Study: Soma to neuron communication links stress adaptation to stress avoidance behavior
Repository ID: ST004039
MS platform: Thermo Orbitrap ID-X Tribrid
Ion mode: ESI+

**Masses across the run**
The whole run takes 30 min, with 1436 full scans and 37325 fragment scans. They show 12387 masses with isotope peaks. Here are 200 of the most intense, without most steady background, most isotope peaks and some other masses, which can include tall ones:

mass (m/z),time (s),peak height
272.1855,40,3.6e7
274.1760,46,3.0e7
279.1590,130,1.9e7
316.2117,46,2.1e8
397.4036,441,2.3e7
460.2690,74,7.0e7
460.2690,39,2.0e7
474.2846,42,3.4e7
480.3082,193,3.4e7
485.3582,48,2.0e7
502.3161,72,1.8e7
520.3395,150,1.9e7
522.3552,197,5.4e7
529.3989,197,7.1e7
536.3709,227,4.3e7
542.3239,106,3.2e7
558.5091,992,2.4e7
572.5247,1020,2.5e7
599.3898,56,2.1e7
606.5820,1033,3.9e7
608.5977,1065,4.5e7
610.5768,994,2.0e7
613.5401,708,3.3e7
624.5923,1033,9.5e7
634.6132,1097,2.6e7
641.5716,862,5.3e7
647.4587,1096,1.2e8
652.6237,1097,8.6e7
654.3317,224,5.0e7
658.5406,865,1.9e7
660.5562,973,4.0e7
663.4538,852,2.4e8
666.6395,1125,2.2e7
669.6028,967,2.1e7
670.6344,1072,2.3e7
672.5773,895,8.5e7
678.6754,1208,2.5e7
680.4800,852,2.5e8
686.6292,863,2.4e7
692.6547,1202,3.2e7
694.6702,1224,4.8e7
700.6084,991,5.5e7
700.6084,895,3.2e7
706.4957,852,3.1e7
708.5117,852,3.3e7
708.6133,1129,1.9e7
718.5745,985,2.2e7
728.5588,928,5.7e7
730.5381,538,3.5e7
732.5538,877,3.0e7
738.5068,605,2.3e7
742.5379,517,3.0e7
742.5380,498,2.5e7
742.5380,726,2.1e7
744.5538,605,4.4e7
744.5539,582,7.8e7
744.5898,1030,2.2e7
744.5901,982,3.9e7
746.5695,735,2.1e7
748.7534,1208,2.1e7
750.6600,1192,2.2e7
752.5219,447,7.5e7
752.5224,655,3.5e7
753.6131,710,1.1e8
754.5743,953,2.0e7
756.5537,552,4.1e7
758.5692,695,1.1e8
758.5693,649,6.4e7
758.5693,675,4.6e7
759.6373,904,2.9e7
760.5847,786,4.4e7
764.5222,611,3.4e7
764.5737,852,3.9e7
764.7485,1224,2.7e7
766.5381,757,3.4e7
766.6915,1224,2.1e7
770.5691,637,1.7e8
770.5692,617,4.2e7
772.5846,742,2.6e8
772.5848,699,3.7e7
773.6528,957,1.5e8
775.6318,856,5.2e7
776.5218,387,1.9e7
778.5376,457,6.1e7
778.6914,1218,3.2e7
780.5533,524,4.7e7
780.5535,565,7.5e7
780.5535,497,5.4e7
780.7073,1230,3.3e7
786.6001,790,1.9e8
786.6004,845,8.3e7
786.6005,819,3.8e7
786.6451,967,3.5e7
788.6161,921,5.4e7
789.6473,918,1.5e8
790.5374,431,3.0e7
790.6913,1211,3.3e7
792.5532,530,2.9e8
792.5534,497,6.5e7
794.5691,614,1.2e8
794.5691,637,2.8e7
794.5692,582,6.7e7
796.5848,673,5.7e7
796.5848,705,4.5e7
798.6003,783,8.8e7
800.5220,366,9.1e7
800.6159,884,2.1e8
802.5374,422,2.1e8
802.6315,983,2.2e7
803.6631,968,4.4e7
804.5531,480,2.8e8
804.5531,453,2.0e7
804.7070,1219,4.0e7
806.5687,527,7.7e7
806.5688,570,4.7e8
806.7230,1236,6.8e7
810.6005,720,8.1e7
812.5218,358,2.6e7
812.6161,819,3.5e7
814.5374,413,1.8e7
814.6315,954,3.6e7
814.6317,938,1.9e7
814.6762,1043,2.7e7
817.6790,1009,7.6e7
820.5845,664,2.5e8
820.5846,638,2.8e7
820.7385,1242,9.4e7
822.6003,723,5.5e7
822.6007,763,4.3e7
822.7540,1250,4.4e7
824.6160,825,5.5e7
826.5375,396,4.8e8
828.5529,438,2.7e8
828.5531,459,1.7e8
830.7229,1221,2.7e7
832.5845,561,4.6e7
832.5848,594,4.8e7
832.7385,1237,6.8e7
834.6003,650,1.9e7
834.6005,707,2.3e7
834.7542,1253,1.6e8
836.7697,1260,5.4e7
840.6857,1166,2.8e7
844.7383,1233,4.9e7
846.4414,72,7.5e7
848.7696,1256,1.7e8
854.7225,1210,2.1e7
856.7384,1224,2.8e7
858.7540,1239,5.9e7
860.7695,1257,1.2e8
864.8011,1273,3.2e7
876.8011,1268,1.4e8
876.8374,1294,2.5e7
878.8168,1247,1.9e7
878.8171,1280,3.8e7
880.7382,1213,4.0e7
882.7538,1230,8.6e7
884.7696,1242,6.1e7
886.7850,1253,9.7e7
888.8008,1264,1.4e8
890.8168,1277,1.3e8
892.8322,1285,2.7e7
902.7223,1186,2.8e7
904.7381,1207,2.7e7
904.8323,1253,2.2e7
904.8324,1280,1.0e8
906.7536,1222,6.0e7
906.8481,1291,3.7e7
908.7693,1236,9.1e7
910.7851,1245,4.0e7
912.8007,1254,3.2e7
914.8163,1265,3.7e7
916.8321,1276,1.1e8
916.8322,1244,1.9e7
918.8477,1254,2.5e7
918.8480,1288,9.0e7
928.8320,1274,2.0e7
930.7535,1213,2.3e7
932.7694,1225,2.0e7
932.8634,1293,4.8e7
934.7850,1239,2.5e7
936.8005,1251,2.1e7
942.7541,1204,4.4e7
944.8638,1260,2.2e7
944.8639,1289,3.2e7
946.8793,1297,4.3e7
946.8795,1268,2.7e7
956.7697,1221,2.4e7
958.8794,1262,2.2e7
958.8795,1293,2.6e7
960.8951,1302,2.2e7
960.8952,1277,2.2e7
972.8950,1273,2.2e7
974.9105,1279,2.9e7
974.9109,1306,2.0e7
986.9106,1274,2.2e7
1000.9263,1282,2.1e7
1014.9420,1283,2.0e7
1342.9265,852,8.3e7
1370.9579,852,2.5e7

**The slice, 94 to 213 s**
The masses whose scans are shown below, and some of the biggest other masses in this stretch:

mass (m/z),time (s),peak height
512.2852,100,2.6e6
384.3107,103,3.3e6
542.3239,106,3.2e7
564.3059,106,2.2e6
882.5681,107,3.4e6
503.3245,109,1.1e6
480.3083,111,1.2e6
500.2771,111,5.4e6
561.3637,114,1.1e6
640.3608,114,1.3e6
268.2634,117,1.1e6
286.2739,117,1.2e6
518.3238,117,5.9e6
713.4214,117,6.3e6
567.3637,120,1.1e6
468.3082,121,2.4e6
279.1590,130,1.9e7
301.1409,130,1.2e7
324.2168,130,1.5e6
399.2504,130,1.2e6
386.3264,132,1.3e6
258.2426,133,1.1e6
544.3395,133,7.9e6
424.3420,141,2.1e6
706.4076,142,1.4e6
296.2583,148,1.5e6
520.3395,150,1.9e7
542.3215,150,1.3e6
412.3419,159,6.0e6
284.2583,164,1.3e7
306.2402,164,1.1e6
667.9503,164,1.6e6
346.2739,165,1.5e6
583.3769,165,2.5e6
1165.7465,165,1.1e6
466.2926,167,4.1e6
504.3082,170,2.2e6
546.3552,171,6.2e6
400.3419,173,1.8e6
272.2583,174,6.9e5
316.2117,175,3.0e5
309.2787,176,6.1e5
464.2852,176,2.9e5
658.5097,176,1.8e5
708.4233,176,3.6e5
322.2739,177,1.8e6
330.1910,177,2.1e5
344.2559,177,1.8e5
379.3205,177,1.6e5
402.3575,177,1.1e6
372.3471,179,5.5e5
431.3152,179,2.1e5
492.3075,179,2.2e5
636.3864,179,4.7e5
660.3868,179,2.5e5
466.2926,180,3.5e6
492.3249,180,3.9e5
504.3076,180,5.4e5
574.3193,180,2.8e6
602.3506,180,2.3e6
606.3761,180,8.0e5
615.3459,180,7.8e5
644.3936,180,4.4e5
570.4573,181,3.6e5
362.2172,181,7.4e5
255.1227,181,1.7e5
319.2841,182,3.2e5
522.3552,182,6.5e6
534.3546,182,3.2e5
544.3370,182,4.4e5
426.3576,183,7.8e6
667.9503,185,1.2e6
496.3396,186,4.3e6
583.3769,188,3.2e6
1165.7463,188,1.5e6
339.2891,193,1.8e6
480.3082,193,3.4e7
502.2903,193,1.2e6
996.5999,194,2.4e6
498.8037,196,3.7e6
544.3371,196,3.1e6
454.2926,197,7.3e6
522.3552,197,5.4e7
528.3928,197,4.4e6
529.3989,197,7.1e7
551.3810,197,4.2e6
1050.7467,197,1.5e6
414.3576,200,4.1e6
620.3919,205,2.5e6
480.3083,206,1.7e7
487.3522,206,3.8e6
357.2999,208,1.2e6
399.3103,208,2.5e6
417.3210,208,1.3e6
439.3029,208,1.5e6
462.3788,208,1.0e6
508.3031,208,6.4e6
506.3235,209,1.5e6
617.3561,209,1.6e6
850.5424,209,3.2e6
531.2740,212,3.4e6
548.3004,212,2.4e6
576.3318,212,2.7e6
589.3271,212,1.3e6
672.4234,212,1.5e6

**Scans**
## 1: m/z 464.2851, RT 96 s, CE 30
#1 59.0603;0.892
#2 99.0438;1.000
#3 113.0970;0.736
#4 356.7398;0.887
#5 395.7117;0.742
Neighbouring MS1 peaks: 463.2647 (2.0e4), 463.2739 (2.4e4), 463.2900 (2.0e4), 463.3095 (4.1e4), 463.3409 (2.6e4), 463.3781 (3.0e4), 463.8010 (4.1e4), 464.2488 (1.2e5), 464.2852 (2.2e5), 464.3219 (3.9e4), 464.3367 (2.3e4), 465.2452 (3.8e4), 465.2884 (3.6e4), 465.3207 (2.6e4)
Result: Tentative composition C22H42NO9+. This ion alone may not settle the call. Some main peaks are unassigned, so the spectrum may be mixed. The spectrum may be mixed.

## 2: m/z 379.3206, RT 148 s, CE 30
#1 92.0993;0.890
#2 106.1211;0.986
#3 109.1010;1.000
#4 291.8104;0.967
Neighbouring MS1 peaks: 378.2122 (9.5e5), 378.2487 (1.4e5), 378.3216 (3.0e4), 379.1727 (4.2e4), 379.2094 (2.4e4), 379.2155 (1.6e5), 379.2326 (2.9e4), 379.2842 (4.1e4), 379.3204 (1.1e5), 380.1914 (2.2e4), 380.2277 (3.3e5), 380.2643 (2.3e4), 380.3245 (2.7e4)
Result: Tentative composition C24H43O3+. Some main peaks are unassigned, so the spectrum may be mixed. The spectrum may be mixed.

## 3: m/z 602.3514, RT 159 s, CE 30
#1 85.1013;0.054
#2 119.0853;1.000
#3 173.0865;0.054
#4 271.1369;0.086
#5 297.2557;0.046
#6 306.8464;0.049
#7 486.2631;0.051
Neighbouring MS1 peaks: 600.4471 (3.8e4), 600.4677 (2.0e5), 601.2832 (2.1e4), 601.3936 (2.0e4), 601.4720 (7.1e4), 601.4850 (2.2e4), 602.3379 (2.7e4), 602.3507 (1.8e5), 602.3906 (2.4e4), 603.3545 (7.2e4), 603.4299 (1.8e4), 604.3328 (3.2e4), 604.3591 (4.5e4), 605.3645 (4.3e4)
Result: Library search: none. No formula scored well. Low-mass fragments fit 119.0853 C9H11+, 85.1013 C6H13+.

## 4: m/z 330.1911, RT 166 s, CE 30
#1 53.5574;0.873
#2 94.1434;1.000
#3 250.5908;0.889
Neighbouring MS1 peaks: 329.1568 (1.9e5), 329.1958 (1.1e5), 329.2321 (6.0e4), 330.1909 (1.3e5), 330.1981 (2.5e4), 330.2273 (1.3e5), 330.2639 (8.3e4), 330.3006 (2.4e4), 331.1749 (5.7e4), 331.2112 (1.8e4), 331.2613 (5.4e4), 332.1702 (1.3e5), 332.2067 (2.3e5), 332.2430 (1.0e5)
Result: Tentative composition C16H28NO6+. A better scan would help confirm this. Some main peaks are unassigned, so the spectrum may be mixed. The spectrum may be mixed.

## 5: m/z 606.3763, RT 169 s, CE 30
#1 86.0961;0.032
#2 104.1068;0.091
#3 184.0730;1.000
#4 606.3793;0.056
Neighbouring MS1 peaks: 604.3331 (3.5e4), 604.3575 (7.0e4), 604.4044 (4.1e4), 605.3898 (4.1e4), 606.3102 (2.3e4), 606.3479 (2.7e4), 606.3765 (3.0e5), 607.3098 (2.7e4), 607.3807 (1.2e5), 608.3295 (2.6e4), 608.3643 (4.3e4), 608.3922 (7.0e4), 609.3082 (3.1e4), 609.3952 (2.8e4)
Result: A weak lead: PC 22:2;O, C30H56NO9P, [M+H]+. Estimated probability 0.56.
Annotated peaks: 606.3793 = precursor | 184.0730 = C5H15NO4P+ | 104.1068 = C5H14NO+

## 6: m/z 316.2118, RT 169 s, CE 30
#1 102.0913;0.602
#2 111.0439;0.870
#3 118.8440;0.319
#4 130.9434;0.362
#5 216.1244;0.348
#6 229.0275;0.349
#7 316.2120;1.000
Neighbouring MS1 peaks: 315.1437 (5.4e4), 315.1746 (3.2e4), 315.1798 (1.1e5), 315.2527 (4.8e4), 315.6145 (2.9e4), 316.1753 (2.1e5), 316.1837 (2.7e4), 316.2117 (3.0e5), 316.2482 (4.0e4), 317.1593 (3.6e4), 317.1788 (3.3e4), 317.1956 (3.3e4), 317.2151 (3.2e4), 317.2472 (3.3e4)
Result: Ion formula C16H30NO5+; adduct and structure open. A better scan would help confirm this. Estimated probability 0.93. The spectrum may be mixed.
Annotated peaks: 316.2120 = precursor | 111.0439 = C6H7O2+ | 102.0913 = C5H12NO+

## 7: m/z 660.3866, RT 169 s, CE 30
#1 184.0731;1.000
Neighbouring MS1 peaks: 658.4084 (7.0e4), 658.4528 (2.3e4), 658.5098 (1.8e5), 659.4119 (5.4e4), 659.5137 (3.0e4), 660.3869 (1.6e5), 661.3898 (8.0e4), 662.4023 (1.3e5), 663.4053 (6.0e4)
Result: Tentative composition C33H59NO10P+. Estimated probability 0.79.
Annotated peaks: 184.0731 = C5H15NO4P+

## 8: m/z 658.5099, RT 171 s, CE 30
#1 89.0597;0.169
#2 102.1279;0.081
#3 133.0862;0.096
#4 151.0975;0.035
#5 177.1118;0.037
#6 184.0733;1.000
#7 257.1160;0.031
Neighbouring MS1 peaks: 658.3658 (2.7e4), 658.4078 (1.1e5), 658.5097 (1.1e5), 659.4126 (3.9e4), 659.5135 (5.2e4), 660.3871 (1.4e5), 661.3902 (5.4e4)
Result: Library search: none. No formula scored well. Low-mass fragments fit 102.1279 C6H16N+, 89.0597 C4H9O2+. Often a marker: 89.0597 (polyethylene glycol unit); isomers are possible. The spectrum may be mixed.

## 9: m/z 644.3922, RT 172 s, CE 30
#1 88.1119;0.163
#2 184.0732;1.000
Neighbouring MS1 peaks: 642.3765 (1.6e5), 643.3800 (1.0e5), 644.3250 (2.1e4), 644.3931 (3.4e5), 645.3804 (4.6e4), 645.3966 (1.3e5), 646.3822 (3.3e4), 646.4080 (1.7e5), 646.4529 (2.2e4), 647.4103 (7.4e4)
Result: Tentative composition C33H59NO9P+. Estimated probability 0.66.
Annotated peaks: 184.0732 = C5H15NO4P+ | 88.1119 = C5H14N+

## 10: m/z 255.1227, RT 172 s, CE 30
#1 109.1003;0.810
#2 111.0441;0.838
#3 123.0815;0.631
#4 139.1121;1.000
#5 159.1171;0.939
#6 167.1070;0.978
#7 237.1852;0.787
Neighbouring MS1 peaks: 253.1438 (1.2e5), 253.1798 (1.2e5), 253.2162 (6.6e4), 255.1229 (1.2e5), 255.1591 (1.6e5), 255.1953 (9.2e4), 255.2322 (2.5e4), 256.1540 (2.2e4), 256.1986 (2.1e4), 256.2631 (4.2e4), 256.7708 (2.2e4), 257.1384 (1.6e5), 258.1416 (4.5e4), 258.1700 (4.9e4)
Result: Ion formula C13H19O5+; adduct and structure open. A better scan would help confirm this. Estimated probability 0.91. The spectrum may be mixed.
Annotated peaks: 167.1070 = C10H15O2+ loss of C3H4O3 | 159.1171 = C12H15+ loss of CH4O5 | 139.1121 = C9H15O+ | 111.0441 = C6H7O2+ | 109.1003 = C8H13+

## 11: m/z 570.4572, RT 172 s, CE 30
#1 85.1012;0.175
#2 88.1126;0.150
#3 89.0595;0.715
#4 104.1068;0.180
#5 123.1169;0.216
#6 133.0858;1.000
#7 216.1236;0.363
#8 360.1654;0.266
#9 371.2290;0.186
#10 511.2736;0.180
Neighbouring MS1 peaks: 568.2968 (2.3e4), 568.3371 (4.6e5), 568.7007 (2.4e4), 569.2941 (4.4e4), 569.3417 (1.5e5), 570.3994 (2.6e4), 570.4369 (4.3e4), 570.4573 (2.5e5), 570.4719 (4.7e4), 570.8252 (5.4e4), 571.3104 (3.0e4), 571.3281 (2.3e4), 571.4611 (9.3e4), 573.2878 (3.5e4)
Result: Ion formula C29H64NO9+; adduct and structure open. A better scan would help confirm this. Estimated probability 0.95.
Annotated peaks: 216.1236 = C10H18NO4+ | 133.0858 = C6H13O3+ | 123.1169 = C9H15+ | 89.0595 = C4H9O2+ | 85.1012 = C6H13+

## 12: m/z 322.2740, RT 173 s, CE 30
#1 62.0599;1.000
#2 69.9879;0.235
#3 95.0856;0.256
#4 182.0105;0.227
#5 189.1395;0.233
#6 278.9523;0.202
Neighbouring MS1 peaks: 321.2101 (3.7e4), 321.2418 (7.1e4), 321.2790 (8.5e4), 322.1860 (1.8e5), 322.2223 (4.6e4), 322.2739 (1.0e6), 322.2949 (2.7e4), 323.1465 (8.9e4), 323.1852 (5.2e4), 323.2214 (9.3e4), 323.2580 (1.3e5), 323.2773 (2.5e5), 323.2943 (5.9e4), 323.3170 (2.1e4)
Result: Fragments are those of a N-acylethanolamine. Mass fits NAE 18:3, C20H35NO2, as [M+H]+. The chain is known only by its carbons and double bonds.
Annotated peaks: 95.0856 = C7H11+ | 62.0599 = C2H8NO+

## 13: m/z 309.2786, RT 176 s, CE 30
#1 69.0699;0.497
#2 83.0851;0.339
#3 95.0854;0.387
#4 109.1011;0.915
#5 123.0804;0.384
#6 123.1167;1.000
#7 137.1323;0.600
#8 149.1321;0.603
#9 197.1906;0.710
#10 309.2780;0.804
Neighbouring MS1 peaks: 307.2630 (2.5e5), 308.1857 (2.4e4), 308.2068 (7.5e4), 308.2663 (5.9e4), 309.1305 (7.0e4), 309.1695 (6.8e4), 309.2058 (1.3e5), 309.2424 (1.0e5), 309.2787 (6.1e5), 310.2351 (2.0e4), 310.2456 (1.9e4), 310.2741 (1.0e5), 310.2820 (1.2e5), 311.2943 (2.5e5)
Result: Ion formula C20H37O2+; adduct and structure open. Estimated probability 1.00.
Annotated peaks: 309.2780 = precursor | 197.1906 = C13H25O+ | 149.1321 = C11H17+ | 137.1323 = C10H17+ | 123.1167 = C9H15+ | 123.0804 = C8H11O+ | 109.1011 = C8H13+ | 95.0854 = C7H11+ | 83.0851 = C6H11+ | 69.0699 = C5H9+

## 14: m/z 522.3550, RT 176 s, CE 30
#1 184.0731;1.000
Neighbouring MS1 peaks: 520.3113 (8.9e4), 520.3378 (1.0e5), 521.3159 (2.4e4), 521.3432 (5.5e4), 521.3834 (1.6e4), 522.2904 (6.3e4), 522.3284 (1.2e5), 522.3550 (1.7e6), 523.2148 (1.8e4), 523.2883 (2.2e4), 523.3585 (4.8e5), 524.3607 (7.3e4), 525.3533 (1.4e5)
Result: Ion formula C26H53NO7P+; adduct and structure open. Estimated probability 1.00. Likely class: Glycerophospholipids.
Annotated peaks: 184.0731 = C5H15NO4P+

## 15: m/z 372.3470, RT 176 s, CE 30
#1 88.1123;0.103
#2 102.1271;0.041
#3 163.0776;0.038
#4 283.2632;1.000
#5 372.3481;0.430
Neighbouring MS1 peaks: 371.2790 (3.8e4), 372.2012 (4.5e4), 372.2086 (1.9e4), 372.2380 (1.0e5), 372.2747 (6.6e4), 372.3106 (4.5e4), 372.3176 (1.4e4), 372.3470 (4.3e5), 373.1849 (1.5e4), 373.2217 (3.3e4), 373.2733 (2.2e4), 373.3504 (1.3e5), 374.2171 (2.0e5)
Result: Ion formula C22H46NO3+; adduct and structure open. Estimated probability 0.93.
Annotated peaks: 372.3481 = precursor | 283.2632 = C18H35O2+ loss of C4H11NO | 102.1271 = C6H16N+ | 88.1123 = C5H14N+

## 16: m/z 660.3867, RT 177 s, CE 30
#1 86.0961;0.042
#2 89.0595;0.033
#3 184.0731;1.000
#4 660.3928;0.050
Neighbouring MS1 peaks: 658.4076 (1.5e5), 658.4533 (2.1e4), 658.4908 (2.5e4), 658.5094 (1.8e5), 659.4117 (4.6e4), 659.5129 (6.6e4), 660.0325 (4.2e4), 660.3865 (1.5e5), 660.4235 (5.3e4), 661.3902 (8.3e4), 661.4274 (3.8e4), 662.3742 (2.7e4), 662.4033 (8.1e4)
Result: Ion formula C33H59NO10P+; adduct and structure open. Estimated probability 0.97.
Annotated peaks: 660.3928 = precursor | 184.0731 = C5H15NO4P+ | 86.0961 = C5H12N+

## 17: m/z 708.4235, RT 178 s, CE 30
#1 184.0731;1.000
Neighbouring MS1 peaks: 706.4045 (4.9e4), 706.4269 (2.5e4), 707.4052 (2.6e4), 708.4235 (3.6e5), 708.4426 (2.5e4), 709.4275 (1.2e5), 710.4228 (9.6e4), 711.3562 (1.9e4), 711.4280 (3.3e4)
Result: A weak lead: PS O-32:7, C38H62NO9P, [M+H]+. Estimated probability 0.57.
Annotated peaks: 184.0731 = C5H15NO4P+

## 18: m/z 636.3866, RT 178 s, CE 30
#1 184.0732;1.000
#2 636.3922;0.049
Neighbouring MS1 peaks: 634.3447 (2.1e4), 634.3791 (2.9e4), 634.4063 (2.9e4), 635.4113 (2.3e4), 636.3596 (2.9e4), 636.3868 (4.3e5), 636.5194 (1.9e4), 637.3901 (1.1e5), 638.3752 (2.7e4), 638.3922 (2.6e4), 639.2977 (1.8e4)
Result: Ion formula C31H59NO10P+; adduct and structure open. Estimated probability 0.95. Likely class: Glycerophospholipids.
Annotated peaks: 636.3922 = precursor | 184.0732 = C5H15NO4P+

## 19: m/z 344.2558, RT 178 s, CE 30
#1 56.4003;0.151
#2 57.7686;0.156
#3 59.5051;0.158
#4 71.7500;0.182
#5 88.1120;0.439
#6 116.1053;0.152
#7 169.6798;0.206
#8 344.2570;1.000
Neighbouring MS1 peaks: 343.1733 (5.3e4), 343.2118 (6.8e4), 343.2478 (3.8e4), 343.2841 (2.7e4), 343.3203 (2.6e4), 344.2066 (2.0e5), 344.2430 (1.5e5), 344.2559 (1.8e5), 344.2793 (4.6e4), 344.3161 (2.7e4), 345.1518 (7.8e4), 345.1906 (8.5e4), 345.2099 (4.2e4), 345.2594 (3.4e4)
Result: Appears at about the same time as scan 12, and together they fit one molecule, C20H35NO2, as [M+H]+ there and [M+Na]+ here. So this ion is probably C20H35NNaO2+.

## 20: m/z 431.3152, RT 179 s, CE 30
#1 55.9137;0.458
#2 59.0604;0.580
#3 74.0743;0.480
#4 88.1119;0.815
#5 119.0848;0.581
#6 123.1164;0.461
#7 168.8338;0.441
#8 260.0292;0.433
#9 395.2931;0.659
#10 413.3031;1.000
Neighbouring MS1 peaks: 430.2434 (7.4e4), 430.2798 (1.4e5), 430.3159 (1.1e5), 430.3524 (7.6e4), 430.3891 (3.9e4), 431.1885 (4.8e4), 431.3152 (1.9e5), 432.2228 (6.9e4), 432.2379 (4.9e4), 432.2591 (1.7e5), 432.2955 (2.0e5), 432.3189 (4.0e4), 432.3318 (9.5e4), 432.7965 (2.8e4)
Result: Ion formula C27H43O4+; adduct and structure open. A better scan would help confirm this. Some main peaks are unassigned, so the spectrum may be mixed.

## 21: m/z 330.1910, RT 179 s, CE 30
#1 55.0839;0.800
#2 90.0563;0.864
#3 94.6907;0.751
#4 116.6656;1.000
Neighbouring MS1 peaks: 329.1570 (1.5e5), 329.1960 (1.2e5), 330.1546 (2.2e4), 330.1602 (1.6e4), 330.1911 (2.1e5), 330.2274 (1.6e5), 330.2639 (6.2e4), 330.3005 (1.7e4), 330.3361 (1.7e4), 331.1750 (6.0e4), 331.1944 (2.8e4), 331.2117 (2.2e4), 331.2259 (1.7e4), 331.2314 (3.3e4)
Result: Tentative composition C16H28NO6+. A better scan would help confirm this. Some main peaks are unassigned, so the spectrum may be mixed. The spectrum may be mixed.

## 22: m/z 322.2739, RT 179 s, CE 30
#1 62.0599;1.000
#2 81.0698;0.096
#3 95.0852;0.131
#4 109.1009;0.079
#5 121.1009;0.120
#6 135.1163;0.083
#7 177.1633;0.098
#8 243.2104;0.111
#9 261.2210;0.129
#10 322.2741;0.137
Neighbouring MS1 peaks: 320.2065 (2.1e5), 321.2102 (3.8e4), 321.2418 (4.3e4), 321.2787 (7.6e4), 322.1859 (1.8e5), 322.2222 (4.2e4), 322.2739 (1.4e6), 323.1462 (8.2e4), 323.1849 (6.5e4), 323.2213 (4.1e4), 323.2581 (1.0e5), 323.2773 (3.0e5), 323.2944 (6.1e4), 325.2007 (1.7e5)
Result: A weak lead: NAE 18:3, C20H35NO2, [M+H]+. Estimated probability 0.96.
Annotated peaks: 322.2741 = precursor | 261.2210 = C18H29O+ loss of C2H7NO | 243.2104 = C18H27+ | 177.1633 = C13H21+ | 135.1163 = C10H15+ | 121.1009 = C9H13+ | 109.1009 = C8H13+ | 95.0852 = C7H11+ | 81.0698 = C6H9+ | 62.0599 = C2H8NO+

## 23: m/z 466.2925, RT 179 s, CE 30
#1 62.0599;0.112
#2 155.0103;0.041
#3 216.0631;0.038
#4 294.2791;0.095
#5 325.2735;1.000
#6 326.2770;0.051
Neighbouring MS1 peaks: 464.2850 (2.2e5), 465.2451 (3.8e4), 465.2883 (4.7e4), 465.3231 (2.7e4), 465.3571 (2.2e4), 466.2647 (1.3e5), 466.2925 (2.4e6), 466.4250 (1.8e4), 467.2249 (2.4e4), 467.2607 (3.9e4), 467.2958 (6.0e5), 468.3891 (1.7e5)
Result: [M+H]+ of LPE 17:1, C22H44NO7P (rule-based lipid annotation).
Annotated peaks: 325.2735 = C20H37O3+ | 294.2791 = C19H36NO+ | 155.0103 = C3H8O5P+ | 62.0599 = C2H8NO+

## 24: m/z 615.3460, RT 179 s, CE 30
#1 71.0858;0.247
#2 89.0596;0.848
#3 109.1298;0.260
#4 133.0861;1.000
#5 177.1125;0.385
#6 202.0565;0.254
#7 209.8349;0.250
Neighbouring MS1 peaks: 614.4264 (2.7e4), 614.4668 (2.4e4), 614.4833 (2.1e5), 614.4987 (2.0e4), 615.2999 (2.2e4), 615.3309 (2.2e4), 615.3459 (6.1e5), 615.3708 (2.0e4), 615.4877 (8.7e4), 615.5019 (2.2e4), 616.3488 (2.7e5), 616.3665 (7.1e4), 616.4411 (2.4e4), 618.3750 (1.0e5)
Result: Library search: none. No formula scored well. Low-mass fragments fit 133.0861 C6H13O3+, 89.0596 C4H9O2+, 71.0858 C5H11+. Often a marker: 133.0861 (polyethylene glycol unit), 89.0596 (polyethylene glycol unit); isomers are possible.

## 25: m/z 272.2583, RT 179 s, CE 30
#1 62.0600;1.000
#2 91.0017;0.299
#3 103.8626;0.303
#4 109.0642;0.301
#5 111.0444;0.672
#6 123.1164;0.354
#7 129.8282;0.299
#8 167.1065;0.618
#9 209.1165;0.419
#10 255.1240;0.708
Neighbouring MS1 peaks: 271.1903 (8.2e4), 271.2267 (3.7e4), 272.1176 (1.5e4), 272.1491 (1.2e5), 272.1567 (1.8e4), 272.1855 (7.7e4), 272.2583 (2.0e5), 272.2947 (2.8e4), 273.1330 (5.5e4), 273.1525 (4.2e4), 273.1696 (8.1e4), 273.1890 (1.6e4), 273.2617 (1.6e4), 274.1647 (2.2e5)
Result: Tentative composition C16H34NO2+. Some main peaks are unassigned, so the spectrum may be mixed. The spectrum may be mixed.

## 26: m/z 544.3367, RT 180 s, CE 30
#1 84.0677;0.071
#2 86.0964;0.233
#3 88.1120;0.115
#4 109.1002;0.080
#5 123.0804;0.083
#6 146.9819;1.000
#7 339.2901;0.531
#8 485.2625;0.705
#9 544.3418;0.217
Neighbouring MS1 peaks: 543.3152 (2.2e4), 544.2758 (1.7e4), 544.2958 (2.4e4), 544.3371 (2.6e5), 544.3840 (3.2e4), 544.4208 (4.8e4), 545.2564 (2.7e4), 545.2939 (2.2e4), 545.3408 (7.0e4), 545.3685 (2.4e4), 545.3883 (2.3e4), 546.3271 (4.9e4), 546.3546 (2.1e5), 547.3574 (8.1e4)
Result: Likely formula C26H52NO7P ([M+Na]+, ion C26H52NNaO7P+). Estimated probability 0.97.
Annotated peaks: 544.3418 = precursor | 485.2625 = C23H43NaO7P+ loss of C3H9N | 146.9819 = C2H5NaO4P+ | 123.0804 = C8H11O+ | 109.1002 = C8H13+ | 88.1120 = C5H14N+ | 86.0964 = C5H12N+

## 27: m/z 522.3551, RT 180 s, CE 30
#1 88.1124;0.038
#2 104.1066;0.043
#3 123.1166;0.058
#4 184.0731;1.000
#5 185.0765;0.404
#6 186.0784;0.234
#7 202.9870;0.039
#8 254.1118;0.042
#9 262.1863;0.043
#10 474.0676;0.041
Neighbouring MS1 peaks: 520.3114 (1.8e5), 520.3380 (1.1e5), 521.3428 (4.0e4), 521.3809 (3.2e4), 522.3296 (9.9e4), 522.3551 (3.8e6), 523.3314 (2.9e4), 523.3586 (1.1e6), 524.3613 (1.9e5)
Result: Appears at about the same time as scan 26, and the two masses fit one molecule, C26H52NO7P, as [M+Na]+ there and [M+H]+ here. Lipid: LPC 18:1 (C26H52NO7P, [M+H]+). Double-bond position and branching are not determined.
Annotated peaks: 184.0731 = C5H15NO4P+ | 123.1166 = C9H15+ | 104.1066 = C5H14NO+

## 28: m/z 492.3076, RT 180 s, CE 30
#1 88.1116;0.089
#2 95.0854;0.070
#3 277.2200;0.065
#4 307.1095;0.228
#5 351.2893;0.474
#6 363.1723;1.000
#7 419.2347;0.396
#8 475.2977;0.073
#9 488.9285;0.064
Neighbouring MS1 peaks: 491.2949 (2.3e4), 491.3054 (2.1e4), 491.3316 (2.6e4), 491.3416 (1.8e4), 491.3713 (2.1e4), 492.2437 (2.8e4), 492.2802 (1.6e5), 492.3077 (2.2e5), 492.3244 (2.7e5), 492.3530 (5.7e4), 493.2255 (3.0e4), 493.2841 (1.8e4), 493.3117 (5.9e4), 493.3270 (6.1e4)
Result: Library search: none. Formula candidates: C24H47NO7P+, score 0.11. Low-mass fragments fit 95.0854 C7H11+, 88.1116 C5H14N+. The spectrum may be mixed.

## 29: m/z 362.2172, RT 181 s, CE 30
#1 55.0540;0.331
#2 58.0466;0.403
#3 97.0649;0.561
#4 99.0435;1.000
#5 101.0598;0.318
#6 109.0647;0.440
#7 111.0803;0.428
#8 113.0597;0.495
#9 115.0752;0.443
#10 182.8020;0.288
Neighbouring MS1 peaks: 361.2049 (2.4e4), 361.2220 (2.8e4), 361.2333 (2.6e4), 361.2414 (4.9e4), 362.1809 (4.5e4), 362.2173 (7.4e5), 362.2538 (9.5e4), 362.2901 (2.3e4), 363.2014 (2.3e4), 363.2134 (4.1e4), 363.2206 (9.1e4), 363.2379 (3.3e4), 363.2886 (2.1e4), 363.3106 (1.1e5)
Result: Ion formula C17H32NO7+; adduct and structure open. Estimated probability 0.97.
Annotated peaks: 115.0752 = C6H11O2+ | 113.0597 = C6H9O2+ | 111.0803 = C7H11O+ | 109.0647 = C7H9O+ | 101.0598 = C5H9O2+ | 99.0435 = C5H7O2+ | 97.0649 = C6H9O+ | 55.0540 = C4H7+

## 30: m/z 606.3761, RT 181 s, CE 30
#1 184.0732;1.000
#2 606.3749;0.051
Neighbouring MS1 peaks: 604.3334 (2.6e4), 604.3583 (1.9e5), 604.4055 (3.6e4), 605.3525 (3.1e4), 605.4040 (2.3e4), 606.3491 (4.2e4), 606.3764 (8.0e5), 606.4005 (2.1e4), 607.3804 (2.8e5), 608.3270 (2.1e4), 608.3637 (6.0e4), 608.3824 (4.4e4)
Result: A weak lead: PC 22:2;O, C30H56NO9P, [M+H]+. Estimated probability 0.56.
Annotated peaks: 606.3749 = precursor | 184.0732 = C5H15NO4P+

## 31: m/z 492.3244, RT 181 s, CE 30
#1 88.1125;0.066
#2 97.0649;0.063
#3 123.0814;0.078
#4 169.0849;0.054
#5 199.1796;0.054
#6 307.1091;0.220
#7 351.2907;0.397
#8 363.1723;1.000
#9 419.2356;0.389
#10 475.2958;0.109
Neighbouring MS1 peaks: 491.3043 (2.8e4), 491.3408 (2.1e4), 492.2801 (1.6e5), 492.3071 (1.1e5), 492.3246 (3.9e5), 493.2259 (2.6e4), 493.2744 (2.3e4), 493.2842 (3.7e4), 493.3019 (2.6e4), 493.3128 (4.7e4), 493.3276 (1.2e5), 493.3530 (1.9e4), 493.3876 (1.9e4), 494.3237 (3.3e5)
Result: Tentative composition C28H47NO4P+. Estimated probability 0.76.
Annotated peaks: 475.2958 = C28H44O4P+ loss of NH3 | 363.1723 = C20H28O4P+ | 351.2907 = C25H37N+• | 307.1091 = C16H20O4P+ | 97.0649 = C6H9O+

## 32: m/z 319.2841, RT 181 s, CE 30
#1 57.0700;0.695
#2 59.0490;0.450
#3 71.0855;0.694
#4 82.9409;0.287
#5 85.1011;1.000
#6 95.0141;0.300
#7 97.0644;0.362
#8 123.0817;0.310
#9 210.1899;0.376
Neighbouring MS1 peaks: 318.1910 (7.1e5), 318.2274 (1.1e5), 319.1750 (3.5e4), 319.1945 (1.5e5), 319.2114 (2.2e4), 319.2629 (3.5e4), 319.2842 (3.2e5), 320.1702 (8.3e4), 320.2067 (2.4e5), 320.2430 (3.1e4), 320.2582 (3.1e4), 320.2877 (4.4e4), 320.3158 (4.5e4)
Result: Ion formula C18H39O4+; adduct and structure open. Estimated probability 0.92.
Annotated peaks: 97.0644 = C6H9O+ | 85.1011 = C6H13+ | 71.0855 = C5H11+ | 59.0490 = C3H7O+ | 57.0700 = C4H9+

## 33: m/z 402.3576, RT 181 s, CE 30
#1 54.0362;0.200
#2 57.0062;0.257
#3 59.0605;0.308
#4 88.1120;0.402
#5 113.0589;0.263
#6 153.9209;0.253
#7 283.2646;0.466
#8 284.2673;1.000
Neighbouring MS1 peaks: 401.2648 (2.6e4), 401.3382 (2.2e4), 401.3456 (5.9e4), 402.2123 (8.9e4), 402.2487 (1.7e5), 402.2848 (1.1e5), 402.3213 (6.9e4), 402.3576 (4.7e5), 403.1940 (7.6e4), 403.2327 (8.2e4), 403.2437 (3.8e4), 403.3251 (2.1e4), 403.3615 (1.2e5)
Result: Tentative composition C23H48NO4+. A better scan would help confirm this. Some main peaks are unassigned, so the spectrum may be mixed.

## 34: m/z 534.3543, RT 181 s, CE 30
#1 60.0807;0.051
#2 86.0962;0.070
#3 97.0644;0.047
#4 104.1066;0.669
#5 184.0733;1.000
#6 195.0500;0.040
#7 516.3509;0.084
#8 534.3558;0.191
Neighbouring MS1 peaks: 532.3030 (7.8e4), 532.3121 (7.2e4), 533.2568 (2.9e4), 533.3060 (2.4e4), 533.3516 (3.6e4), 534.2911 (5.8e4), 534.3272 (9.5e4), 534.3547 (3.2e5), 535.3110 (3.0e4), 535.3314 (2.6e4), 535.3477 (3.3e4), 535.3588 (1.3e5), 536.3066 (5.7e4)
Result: Fragments are those of a lysophosphatidylcholine. Mass fits LPC 19:2, C27H52NO7P, as [M+H]+.
Annotated peaks: 534.3558 = precursor | 184.0733 = C5H15NO4P+ | 104.1066 = C5H14NO+ | 97.0644 = C6H9O+ | 86.0962 = C5H12N+ | 60.0807 = C3H10N+

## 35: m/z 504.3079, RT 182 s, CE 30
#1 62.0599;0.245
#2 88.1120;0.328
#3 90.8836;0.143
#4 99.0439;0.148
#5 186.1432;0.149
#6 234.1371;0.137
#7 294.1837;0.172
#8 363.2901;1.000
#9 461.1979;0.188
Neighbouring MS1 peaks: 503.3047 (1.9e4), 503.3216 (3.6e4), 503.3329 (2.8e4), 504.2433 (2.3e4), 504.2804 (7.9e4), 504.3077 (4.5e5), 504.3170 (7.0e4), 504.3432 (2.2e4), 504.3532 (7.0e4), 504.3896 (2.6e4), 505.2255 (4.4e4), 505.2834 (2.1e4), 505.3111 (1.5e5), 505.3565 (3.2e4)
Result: Lipid: LPE 20:3 (C25H46NO7P, [M+H]+). Double-bond position and branching are not determined.
Annotated peaks: 99.0439 = C5H7O2+ | 88.1120 = C5H14N+ | 62.0599 = C2H8NO+

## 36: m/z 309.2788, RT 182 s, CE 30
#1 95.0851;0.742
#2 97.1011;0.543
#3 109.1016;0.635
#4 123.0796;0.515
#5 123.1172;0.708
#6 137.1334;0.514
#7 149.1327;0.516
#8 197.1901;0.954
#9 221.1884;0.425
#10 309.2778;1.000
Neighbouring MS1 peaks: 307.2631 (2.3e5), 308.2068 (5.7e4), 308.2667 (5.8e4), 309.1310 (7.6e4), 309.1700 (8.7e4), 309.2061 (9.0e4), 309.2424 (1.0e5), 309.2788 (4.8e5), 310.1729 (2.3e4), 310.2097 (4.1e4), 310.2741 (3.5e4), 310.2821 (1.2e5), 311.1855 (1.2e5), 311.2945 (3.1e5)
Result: Ion formula C20H37O2+; adduct and structure open. Estimated probability 1.00.
Annotated peaks: 309.2778 = precursor | 197.1901 = C13H25O+ | 149.1327 = C11H17+ | 123.1172 = C9H15+ | 123.0796 = C8H11O+ | 109.1016 = C8H13+ | 97.1011 = C7H13+ | 95.0851 = C7H11+

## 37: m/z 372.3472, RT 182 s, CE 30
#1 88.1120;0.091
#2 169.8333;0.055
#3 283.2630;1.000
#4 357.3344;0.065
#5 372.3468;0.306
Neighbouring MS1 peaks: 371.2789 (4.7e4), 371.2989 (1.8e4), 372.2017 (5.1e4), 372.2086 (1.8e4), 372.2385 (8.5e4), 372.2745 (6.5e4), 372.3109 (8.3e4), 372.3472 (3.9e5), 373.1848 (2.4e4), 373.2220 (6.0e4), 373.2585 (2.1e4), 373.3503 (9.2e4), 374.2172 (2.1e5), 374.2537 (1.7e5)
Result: Ion formula C22H46NO3+; adduct and structure open. Estimated probability 0.93.
Annotated peaks: 372.3468 = precursor | 283.2630 = C18H35O2+ loss of C4H11NO | 88.1120 = C5H14N+

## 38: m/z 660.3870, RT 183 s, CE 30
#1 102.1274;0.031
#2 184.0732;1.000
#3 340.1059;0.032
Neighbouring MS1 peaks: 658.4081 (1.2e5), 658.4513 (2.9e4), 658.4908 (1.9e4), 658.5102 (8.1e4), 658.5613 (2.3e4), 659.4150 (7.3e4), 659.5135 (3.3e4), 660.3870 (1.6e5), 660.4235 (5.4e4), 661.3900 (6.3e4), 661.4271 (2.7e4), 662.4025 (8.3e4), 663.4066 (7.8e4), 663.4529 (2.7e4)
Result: Ion formula C33H59NO10P+; adduct and structure open. Estimated probability 0.97.
Annotated peaks: 184.0732 = C5H15NO4P+

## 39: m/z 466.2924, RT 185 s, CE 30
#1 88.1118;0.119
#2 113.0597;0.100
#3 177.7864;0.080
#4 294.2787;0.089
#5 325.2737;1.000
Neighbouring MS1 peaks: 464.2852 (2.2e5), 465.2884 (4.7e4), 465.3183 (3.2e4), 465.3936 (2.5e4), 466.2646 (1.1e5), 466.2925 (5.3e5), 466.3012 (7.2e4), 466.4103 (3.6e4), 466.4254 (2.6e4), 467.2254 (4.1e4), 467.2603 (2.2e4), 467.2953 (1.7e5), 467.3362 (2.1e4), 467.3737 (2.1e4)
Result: lysophosphatidylethanolamine; LPE 17:1; C22H44NO7P; [M+H]+.
Annotated peaks: 325.2737 = C20H37O3+ | 294.2787 = C19H36NO+ | 113.0597 = C6H9O2+ | 88.1118 = C5H14N+

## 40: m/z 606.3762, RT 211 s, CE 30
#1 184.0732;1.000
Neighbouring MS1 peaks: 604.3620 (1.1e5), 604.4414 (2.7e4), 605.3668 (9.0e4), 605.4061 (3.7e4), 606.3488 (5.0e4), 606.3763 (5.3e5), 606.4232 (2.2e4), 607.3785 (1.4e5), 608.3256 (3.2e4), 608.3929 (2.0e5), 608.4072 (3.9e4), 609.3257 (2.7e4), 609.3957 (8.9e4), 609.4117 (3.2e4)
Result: A weak lead: PC 22:2;O, C30H56NO9P, [M+H]+. Estimated probability 0.70.
Annotated peaks: 184.0732 = C5H15NO4P+

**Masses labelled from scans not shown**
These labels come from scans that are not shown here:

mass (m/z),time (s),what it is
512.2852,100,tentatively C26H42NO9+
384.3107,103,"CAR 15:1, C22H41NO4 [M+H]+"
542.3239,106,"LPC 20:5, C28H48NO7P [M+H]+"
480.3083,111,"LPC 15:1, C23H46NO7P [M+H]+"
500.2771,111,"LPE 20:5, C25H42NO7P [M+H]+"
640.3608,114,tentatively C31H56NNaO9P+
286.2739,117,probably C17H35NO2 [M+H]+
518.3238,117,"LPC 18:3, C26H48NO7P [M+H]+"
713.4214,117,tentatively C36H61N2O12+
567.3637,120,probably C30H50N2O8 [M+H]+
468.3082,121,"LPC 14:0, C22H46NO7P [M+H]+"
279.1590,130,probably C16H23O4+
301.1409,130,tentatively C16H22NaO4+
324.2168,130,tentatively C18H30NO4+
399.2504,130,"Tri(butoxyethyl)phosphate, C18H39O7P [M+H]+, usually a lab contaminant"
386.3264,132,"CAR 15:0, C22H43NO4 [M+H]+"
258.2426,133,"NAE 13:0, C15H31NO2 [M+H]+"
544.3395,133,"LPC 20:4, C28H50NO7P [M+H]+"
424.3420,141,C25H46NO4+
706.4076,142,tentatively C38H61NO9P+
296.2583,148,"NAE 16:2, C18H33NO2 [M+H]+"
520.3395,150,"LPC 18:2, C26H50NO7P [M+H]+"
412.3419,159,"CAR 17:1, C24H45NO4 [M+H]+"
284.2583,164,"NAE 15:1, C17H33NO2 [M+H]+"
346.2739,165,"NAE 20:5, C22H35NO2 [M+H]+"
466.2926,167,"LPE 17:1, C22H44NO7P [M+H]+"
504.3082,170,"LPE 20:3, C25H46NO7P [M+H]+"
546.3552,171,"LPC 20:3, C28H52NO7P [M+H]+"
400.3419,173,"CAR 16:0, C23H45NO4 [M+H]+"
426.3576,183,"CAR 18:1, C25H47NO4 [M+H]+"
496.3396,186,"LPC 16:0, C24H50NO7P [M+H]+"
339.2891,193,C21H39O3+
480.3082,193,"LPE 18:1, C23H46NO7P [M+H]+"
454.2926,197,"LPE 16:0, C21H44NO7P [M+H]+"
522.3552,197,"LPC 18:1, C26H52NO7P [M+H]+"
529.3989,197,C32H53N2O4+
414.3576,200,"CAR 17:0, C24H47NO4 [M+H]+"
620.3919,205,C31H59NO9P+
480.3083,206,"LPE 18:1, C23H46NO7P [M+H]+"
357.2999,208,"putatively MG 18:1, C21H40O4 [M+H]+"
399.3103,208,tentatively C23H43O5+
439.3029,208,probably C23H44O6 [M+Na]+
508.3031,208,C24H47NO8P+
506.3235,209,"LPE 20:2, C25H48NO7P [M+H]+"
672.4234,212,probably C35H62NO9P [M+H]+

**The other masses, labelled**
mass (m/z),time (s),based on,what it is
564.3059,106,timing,probably [M+Na]+ of the molecule that gives 542.3239 (LPC 20:5)
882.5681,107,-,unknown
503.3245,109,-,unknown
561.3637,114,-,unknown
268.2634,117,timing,probably [M+H-H2O]+ of the molecule that gives 286.2739 (C17H35NO2)
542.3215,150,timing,probably [M+Na]+ of the molecule that gives 520.3395 (LPC 18:2)
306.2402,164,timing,probably [M+Na]+ of the molecule that gives 284.2583 (NAE 15:1)
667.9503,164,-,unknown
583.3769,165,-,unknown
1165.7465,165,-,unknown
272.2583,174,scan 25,tentatively C16H34NO2+ (the spectrum may be mixed)
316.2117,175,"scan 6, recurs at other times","probably C16H30NO5+ (the spectrum may be mixed) (perhaps background, or a peak's tail)"
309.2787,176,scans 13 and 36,C20H37O2+
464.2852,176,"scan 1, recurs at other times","tentatively C22H42NO9+ (the spectrum may be mixed) (perhaps background, or a peak's tail)"
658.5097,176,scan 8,unknown
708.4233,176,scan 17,"tentatively PS O-32:7, C38H62NO9P [M+H]+"
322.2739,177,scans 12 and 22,"NAE 18:3, C20H35NO2 [M+H]+"
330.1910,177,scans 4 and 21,tentatively C16H28NO6+ (the spectrum may be mixed)
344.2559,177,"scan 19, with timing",probably [M+Na]+ of the molecule that gives 322.2739 (NAE 18:3)
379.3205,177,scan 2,tentatively C24H43O3+ (the spectrum may be mixed)
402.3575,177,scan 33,tentatively C23H48NO4+ (the spectrum may be mixed)
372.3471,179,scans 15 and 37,C22H46NO3+
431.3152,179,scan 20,probably C27H43O4+ (the spectrum may be mixed)
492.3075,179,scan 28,unknown
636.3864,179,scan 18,C31H59NO10P+
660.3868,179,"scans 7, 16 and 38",tentatively C33H59NO10P+
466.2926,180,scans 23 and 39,"LPE 17:1, C22H44NO7P [M+H]+"
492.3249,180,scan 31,tentatively C28H47NO4P+
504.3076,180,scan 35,"LPE 20:3, C25H46NO7P [M+H]+"
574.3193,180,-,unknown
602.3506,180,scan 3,unknown
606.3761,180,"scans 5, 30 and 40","tentatively PC 22:2;O, C30H56NO9P [M+H]+"
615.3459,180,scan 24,unknown
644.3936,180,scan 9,tentatively C33H59NO9P+
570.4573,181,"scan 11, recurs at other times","probably C29H64NO9+ (perhaps background, or a peak's tail)"
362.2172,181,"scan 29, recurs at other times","C17H32NO7+ (perhaps background, or a peak's tail)"
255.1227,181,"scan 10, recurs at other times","probably C13H19O5+ (the spectrum may be mixed) (perhaps background, or a peak's tail)"
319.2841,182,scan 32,C18H39O4+
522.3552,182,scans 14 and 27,"LPC 18:1, C26H52NO7P [M+H]+"
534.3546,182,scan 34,"LPC 19:2, C27H52NO7P [M+H]+"
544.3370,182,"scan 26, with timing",probably [M+Na]+ of the molecule that gives 522.3552 (LPC 18:1)
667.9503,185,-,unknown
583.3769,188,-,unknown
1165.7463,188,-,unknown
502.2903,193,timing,probably [M+Na]+ of the molecule that gives 480.3082 (LPE 18:1)
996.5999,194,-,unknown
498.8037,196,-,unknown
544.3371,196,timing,probably [M+Na]+ of the molecule that gives 522.3552 (LPC 18:1)
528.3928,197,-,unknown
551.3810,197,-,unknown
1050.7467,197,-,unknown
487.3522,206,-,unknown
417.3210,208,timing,probably [M+H]+ of the molecule that gives 439.3029 (C23H44O6)
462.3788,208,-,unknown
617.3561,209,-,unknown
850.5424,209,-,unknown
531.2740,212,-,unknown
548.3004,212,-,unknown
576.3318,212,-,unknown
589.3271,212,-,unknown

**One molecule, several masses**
- At 106 s, 2 masses probably come from one molecule, LPC 20:5 (C28H48NO7P): 542.3239 [M+H]+ and 564.3059 [M+Na]+.
- At 117 s, 2 masses probably come from one molecule, C17H35NO2: 286.2739 [M+H]+ and 268.2634 [M+H-H2O]+.
- At 150 s, 2 masses probably come from one molecule, LPC 18:2 (C26H50NO7P): 520.3395 [M+H]+ and 542.3215 [M+Na]+.
- At 164 s, 2 masses probably come from one molecule, NAE 15:1 (C17H33NO2): 284.2583 [M+H]+ and 306.2402 [M+Na]+.
- At 177 s, 2 masses probably come from one molecule, NAE 18:3 (C20H35NO2): 322.2739 [M+H]+ and 344.2559 [M+Na]+.
- At 182 s, 2 masses probably come from one molecule, LPC 18:1 (C26H52NO7P): 522.3552 [M+H]+ and 544.3370 [M+Na]+.
- At 193 s, 2 masses probably come from one molecule, LPE 18:1 (C23H46NO7P): 480.3082 [M+H]+ and 502.2903 [M+Na]+.
- At 197 s, 2 masses probably come from one molecule, LPC 18:1 (C26H52NO7P): 522.3552 [M+H]+ and 544.3371 [M+Na]+.
- At 208 s, 2 masses probably come from one molecule, C23H44O6: 439.3029 [M+Na]+ and 417.3210 [M+H]+.